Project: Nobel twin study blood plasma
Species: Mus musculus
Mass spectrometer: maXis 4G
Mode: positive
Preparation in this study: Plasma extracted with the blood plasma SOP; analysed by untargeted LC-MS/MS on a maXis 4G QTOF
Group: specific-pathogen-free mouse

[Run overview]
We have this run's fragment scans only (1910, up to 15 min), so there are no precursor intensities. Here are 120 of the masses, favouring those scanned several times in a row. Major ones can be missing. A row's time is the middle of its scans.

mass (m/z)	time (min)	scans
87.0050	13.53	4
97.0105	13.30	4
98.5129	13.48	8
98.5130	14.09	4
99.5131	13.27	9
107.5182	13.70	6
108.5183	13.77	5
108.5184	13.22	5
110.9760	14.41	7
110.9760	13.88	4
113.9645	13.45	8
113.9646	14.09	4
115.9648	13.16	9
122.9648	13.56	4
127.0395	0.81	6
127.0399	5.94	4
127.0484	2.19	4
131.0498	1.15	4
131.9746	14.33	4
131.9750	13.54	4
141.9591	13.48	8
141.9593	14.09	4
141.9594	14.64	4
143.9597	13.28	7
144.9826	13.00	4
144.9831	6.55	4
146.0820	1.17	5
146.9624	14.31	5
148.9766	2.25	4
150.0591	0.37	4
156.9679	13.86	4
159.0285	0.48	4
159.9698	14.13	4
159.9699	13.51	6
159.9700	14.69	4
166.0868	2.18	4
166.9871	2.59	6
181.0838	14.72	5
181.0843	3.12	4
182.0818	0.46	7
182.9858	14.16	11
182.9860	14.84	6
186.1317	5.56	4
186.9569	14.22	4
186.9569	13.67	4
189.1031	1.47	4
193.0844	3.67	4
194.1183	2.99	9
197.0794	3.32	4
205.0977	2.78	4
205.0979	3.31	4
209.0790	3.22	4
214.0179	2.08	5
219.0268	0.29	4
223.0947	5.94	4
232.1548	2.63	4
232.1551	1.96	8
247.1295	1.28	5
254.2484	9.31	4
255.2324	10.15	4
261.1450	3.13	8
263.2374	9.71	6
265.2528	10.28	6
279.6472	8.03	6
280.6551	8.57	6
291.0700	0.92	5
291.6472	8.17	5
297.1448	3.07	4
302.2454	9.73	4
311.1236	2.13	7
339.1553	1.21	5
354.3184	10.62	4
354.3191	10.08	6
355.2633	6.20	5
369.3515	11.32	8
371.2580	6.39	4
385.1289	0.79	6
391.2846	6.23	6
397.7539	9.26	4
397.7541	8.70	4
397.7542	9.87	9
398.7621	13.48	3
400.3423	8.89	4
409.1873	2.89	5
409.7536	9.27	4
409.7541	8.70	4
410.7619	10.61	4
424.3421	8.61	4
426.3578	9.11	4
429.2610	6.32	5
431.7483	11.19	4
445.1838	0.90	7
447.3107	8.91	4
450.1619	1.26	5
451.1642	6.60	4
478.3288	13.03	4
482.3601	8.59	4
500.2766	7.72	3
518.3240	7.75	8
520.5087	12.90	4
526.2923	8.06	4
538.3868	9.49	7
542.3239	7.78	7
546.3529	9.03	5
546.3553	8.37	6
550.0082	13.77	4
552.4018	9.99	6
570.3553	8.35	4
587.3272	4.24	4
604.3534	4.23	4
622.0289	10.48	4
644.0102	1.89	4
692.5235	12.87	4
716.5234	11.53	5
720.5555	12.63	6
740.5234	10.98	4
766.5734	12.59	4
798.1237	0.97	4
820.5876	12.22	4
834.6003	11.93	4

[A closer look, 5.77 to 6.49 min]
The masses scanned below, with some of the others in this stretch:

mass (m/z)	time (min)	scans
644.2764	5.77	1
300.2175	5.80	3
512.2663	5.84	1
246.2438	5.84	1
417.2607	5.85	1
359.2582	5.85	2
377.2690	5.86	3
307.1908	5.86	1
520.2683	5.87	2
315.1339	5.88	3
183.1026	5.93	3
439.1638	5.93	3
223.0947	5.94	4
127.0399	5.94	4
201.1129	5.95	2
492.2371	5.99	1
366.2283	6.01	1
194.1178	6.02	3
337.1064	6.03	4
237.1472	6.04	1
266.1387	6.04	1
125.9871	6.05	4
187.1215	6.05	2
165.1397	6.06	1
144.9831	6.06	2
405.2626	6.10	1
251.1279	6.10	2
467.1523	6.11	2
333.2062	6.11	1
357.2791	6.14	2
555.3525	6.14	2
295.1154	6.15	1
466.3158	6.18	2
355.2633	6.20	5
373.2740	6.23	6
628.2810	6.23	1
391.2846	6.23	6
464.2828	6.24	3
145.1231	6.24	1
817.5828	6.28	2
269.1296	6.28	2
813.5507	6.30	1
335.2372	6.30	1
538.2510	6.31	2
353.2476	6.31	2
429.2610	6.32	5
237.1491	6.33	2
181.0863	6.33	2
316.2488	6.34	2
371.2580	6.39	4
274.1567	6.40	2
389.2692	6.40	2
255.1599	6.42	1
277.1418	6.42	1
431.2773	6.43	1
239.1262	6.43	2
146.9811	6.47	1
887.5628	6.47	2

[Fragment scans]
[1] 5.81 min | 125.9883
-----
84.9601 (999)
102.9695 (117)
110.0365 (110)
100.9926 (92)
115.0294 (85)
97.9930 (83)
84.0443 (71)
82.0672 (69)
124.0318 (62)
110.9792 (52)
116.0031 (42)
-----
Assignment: Likely inorganic or metal-containing ion.

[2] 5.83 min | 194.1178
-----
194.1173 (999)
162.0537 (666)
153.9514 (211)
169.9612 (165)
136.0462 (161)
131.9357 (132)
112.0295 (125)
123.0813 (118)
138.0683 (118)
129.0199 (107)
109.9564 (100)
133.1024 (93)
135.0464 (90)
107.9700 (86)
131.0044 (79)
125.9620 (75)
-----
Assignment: Ion formula probably C11H16NO2+.

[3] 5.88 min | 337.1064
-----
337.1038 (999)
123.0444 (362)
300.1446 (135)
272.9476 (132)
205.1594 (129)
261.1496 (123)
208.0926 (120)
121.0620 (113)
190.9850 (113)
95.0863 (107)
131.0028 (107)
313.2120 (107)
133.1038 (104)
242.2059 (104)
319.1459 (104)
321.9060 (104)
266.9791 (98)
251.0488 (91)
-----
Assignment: By mass alone: 123.0444 C7H7O2+, 95.0863 C7H11+. No confident formula. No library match.

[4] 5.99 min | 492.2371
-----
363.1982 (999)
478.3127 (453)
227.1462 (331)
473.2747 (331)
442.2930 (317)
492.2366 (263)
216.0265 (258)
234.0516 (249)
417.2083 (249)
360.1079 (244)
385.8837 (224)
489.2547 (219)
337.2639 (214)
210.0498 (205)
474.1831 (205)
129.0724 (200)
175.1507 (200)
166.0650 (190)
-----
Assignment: Mass differences fit C2H5NO2 to 417.2083. No confident formula. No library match.

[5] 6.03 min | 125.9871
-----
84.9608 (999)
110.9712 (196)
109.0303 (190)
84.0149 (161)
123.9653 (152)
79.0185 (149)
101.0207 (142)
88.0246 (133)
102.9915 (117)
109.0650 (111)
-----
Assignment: Likely inorganic or metal-containing ion. This scan alone may not settle the call.

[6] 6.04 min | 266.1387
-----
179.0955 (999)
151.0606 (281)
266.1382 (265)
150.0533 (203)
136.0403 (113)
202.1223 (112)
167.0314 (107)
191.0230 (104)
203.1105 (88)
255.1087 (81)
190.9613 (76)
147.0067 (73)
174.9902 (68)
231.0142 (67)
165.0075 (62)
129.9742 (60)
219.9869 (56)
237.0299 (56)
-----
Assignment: The ion is C14H20NO4+.
Peaks: m/z 136.0403 C7H6NO2+ | m/z 179.0955 C10H13NO2+• | m/z 266.1382 C14H20NO4+ precursor

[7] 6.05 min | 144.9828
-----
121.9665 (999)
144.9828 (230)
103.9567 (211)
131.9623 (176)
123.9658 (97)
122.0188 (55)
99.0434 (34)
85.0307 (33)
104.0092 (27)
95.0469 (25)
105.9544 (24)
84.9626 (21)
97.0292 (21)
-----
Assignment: Likely inorganic or metal-containing ion.

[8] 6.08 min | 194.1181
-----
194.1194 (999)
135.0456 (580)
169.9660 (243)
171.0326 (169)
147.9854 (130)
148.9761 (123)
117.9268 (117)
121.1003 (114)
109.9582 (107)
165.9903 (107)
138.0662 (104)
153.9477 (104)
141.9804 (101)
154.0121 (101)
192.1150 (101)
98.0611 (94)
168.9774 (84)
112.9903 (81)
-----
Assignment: Ion formula probably C11H16NO2+. This scan alone may not settle the call.

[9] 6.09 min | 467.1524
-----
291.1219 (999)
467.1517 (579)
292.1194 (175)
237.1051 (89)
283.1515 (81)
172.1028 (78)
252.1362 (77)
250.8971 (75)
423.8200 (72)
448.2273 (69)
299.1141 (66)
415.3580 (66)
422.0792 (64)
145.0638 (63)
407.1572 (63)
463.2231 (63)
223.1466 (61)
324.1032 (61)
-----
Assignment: Ion formula probably C20H28NaO11+.
Peaks: m/z 145.0638 C8H10NaO+ | m/z 283.1515 C13H24NaO5+ | m/z 291.1219 C14H20NaO5+ | m/z 299.1141 C14H19O7+ | m/z 407.1572 C17H27O11+ | m/z 467.1517 C20H28NaO11+ precursor

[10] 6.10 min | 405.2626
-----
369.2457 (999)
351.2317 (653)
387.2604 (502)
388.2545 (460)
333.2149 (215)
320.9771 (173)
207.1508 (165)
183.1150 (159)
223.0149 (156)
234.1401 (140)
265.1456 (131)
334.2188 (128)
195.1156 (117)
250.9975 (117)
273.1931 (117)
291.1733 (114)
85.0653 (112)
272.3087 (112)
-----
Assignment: C24H37O5+; most likely C24H36O5 as [M+H]+. No structure assigned. Some main peaks are unassigned, so the spectrum may be mixed.

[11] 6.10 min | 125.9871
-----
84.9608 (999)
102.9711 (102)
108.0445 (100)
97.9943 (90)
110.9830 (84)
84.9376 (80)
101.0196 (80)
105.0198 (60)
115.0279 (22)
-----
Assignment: Reads as calcium adduct ion (CaC3H4NO2+).

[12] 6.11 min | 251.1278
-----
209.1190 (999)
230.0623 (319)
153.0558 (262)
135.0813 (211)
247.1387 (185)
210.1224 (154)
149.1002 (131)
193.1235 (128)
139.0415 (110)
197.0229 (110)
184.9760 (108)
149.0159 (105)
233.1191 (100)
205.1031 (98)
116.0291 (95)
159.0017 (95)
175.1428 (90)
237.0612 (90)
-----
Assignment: The ion is C14H19O4+.
Peaks: m/z 135.0813 C9H11O+ | m/z 153.0558 C8H9O3+ | m/z 193.1235 C12H17O2+ | m/z 209.1190 C12H17O3+ | m/z 233.1191 C14H17O3+

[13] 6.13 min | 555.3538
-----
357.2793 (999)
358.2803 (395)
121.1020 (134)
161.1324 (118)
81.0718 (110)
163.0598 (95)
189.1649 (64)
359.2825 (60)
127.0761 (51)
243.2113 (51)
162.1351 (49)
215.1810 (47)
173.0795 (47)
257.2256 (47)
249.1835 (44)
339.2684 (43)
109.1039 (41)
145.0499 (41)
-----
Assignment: By mass alone: 161.1324 C12H17+, 127.0761 C7H11O2+, 121.1020 C9H13+. No confident formula. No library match.

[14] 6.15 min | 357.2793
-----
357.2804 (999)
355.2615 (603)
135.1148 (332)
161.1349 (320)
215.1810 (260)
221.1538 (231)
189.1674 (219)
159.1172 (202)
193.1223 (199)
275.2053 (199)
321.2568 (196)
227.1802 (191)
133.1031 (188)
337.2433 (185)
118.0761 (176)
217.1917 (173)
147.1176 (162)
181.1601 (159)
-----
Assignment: Ion formula probably C24H37O2+. Some main peaks are unassigned, so the spectrum may be mixed.

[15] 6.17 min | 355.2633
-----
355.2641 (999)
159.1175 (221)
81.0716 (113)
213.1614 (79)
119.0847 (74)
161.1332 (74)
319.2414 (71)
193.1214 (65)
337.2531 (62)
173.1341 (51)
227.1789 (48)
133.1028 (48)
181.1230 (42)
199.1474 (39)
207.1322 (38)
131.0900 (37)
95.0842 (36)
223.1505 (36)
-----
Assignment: The ion is C24H35O2+. Possibly formed in the source.

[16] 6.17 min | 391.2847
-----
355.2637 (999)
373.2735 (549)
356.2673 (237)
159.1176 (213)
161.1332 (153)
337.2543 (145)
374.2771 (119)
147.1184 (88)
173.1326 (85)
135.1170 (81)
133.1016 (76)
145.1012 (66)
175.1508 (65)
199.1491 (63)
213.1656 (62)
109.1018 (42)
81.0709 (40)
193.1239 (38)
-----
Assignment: The ion is C24H39O4+.
Peaks: m/z 109.1018 C8H13+ | m/z 133.1016 C10H13+ | m/z 135.1170 C10H15+ | m/z 145.1012 C11H13+ | m/z 147.1184 C11H15+ | m/z 159.1176 C12H15+ | m/z 161.1332 C12H17+ | m/z 173.1326 C13H17+ | m/z 199.1491 C15H19+ | m/z 213.1656 C16H21+ | m/z 337.2543 C24H33O+ | m/z 355.2637 C24H35O2+

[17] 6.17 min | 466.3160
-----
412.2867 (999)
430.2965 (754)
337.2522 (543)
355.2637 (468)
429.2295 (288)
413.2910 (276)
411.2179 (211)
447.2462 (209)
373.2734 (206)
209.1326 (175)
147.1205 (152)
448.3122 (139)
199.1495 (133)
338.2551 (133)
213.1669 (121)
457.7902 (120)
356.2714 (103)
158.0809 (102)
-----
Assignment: [M+H]+ of C26H43NO6, probably glycocholic acid, CC(CCC(=O)NCC(=O)O)C1CCC2C3C(O)CC4CC(O)CCC4(C)C3CC(O)C12C.
Chance of each structure for C26H43NO6 [M+H]+: glycocholic acid, CC(CCC(=O)NCC(=O)O)C1CCC2C3C(O)CC4CC(O)CCC4(C)C3CC(O)C12C: 84% | none of these: 16%
Peaks: m/z 158.0809 C7H12NO3+ from *C(C)CCC(=O)NCC(=O)O | m/z 199.1495 C15H19+ | m/z 209.1326 C16H17+ | m/z 355.2637 C24H35O2+ | m/z 356.2714 C24H36O2+• | m/z 412.2867 C26H38NO3+ | m/z 430.2965 C26H40NO4+

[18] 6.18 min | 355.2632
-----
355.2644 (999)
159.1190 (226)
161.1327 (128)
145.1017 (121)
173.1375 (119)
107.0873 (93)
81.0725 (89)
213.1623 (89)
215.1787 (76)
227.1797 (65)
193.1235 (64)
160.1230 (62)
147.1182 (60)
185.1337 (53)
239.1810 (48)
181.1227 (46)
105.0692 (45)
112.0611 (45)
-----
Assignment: The ion is C24H35O2+. Possibly formed in the source.

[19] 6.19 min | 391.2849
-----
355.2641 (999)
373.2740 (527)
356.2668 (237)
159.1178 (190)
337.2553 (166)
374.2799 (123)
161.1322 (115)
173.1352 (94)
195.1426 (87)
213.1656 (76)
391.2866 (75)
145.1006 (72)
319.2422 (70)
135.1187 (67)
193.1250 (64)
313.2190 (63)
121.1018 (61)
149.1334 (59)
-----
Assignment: The ion is C24H39O4+.
Peaks: m/z 121.1018 C9H13+ | m/z 149.1334 C11H17+ | m/z 159.1178 C12H15+ | m/z 161.1322 C12H17+ | m/z 213.1656 C16H21+ | m/z 313.2190 C21H29O2+ | m/z 319.2422 C24H31+ | m/z 337.2553 C24H33O+ | m/z 355.2641 C24H35O2+ | m/z 373.2740 C24H37O3+ | m/z 391.2866 C24H39O4+ precursor

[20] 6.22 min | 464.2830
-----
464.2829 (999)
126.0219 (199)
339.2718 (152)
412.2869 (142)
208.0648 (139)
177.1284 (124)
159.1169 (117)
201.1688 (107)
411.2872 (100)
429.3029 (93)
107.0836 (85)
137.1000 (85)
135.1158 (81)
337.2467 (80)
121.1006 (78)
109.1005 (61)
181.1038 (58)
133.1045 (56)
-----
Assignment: The ion is C26H42NO4S+.

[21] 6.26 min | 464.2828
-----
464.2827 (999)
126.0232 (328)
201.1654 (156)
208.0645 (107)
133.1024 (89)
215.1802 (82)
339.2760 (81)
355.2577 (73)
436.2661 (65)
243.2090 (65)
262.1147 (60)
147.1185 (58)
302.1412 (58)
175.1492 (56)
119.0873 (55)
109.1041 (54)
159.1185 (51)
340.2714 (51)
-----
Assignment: The ion is C26H42NO4S+.
Peaks: m/z 126.0232 C2H8NO3S+ | m/z 133.1024 C10H13+ | m/z 159.1185 C12H15+ | m/z 175.1492 C13H19+ | m/z 201.1654 C15H21+ | m/z 208.0645 C7H14NO4S+ | m/z 215.1802 C16H23+ | m/z 302.1412 C17H20NO4+ | m/z 436.2661 C25H40O4S+• | m/z 464.2827 C26H42NO4S+ precursor

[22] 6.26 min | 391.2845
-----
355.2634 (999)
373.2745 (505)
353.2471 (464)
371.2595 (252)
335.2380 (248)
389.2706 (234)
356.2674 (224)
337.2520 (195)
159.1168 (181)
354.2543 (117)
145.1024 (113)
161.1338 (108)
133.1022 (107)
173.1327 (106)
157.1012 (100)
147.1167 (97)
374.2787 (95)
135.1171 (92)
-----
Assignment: The ion is C24H39O4+. Class: Steroids and steroid derivatives.
Peaks: m/z 133.1022 C10H13+ | m/z 135.1171 C10H15+ | m/z 145.1024 C11H13+ | m/z 147.1167 C11H15+ | m/z 157.1012 C12H13+ | m/z 159.1168 C12H15+ | m/z 161.1338 C12H17+ | m/z 173.1327 C13H17+ | m/z 355.2634 C24H35O2+ | m/z 373.2745 C24H37O3+

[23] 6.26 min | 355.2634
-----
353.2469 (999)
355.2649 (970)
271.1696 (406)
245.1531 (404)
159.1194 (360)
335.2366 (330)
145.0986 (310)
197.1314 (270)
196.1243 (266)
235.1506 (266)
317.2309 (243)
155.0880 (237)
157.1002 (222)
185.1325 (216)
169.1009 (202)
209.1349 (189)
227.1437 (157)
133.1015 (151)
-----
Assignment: The ion is C24H35O2+. This scan alone may not settle the call.

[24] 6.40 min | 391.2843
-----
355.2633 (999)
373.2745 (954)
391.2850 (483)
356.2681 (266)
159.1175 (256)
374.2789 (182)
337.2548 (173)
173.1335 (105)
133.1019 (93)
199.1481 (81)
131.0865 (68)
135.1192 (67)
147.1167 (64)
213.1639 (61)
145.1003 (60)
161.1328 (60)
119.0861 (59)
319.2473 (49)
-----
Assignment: The ion is C24H39O4+. Class: Steroids and steroid derivatives.
Peaks: m/z 119.0861 C9H11+ | m/z 131.0865 C10H11+ | m/z 133.1019 C10H13+ | m/z 147.1167 C11H15+ | m/z 159.1175 C12H15+ | m/z 161.1328 C12H17+ | m/z 173.1335 C13H17+ | m/z 199.1481 C15H19+ | m/z 213.1639 C16H21+ | m/z 337.2548 C24H33O+ | m/z 355.2633 C24H35O2+ | m/z 373.2745 C24H37O3+ | m/z 391.2850 C24H39O4+ precursor

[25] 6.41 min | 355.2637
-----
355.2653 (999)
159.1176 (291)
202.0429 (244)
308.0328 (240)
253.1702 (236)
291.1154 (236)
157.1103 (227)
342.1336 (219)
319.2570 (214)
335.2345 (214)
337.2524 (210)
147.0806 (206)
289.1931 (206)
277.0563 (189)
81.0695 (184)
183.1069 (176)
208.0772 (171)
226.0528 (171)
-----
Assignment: Ion formula probably C24H35O2+. Possibly formed in the source. Some main peaks are unassigned, so the spectrum may be mixed.

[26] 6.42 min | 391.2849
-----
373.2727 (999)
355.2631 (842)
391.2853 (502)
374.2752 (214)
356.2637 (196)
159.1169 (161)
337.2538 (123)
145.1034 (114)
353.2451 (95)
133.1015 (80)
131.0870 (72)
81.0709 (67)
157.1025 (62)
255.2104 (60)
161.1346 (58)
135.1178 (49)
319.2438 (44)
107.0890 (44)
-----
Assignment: The ion is C24H39O4+. This scan alone may not settle the call.

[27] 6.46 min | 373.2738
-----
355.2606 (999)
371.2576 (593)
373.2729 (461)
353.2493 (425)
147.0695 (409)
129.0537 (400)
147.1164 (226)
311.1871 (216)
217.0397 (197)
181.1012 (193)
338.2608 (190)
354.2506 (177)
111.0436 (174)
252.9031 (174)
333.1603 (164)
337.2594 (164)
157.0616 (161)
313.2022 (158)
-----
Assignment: Ion formula probably C24H37O3+. Some main peaks are unassigned, so the spectrum may be mixed.

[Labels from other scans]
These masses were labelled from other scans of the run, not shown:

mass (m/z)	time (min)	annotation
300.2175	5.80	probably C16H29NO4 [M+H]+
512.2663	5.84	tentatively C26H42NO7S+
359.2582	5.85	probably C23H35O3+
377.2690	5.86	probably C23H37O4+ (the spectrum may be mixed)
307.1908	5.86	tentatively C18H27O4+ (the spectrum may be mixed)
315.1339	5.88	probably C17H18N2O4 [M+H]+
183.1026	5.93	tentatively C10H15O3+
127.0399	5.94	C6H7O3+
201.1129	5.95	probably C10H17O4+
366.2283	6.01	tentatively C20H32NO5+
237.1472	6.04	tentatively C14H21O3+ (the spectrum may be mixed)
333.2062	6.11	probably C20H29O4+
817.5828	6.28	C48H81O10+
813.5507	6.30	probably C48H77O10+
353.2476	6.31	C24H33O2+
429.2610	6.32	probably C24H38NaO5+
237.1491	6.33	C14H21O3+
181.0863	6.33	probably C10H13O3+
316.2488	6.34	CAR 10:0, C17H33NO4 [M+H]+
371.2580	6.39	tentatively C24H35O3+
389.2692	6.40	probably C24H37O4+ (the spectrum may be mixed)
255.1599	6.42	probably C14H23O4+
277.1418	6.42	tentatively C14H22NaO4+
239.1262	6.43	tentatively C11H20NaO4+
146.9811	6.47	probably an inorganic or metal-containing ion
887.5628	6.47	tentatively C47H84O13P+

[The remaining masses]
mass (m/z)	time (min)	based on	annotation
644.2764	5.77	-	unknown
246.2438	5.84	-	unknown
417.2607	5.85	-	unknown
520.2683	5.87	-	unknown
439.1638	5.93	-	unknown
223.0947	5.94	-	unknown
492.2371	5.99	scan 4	unknown
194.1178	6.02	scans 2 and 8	tentatively C11H16NO2+
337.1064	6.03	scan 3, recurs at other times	unknown (perhaps background, or a peak's tail)
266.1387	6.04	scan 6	C14H20NO4+
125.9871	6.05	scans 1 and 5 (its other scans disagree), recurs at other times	probably an inorganic or metal-containing ion (perhaps background, or a peak's tail)
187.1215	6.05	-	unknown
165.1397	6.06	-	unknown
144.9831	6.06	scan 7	probably an inorganic or metal-containing ion
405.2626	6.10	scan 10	probably C24H36O5 [M+H]+ (the spectrum may be mixed)
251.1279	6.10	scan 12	C14H19O4+
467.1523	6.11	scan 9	tentatively C20H28NaO11+
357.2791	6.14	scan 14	tentatively C24H37O2+ (the spectrum may be mixed)
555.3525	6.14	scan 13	unknown
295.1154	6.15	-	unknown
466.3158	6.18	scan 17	likely glycocholic acid, C26H43NO6 [M+H]+
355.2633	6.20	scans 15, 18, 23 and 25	probably C24H35O2+
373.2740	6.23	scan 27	tentatively C24H37O3+ (the spectrum may be mixed)
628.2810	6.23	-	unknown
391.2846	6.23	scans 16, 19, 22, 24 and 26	C24H39O4+
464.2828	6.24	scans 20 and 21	probably C26H42NO4S+
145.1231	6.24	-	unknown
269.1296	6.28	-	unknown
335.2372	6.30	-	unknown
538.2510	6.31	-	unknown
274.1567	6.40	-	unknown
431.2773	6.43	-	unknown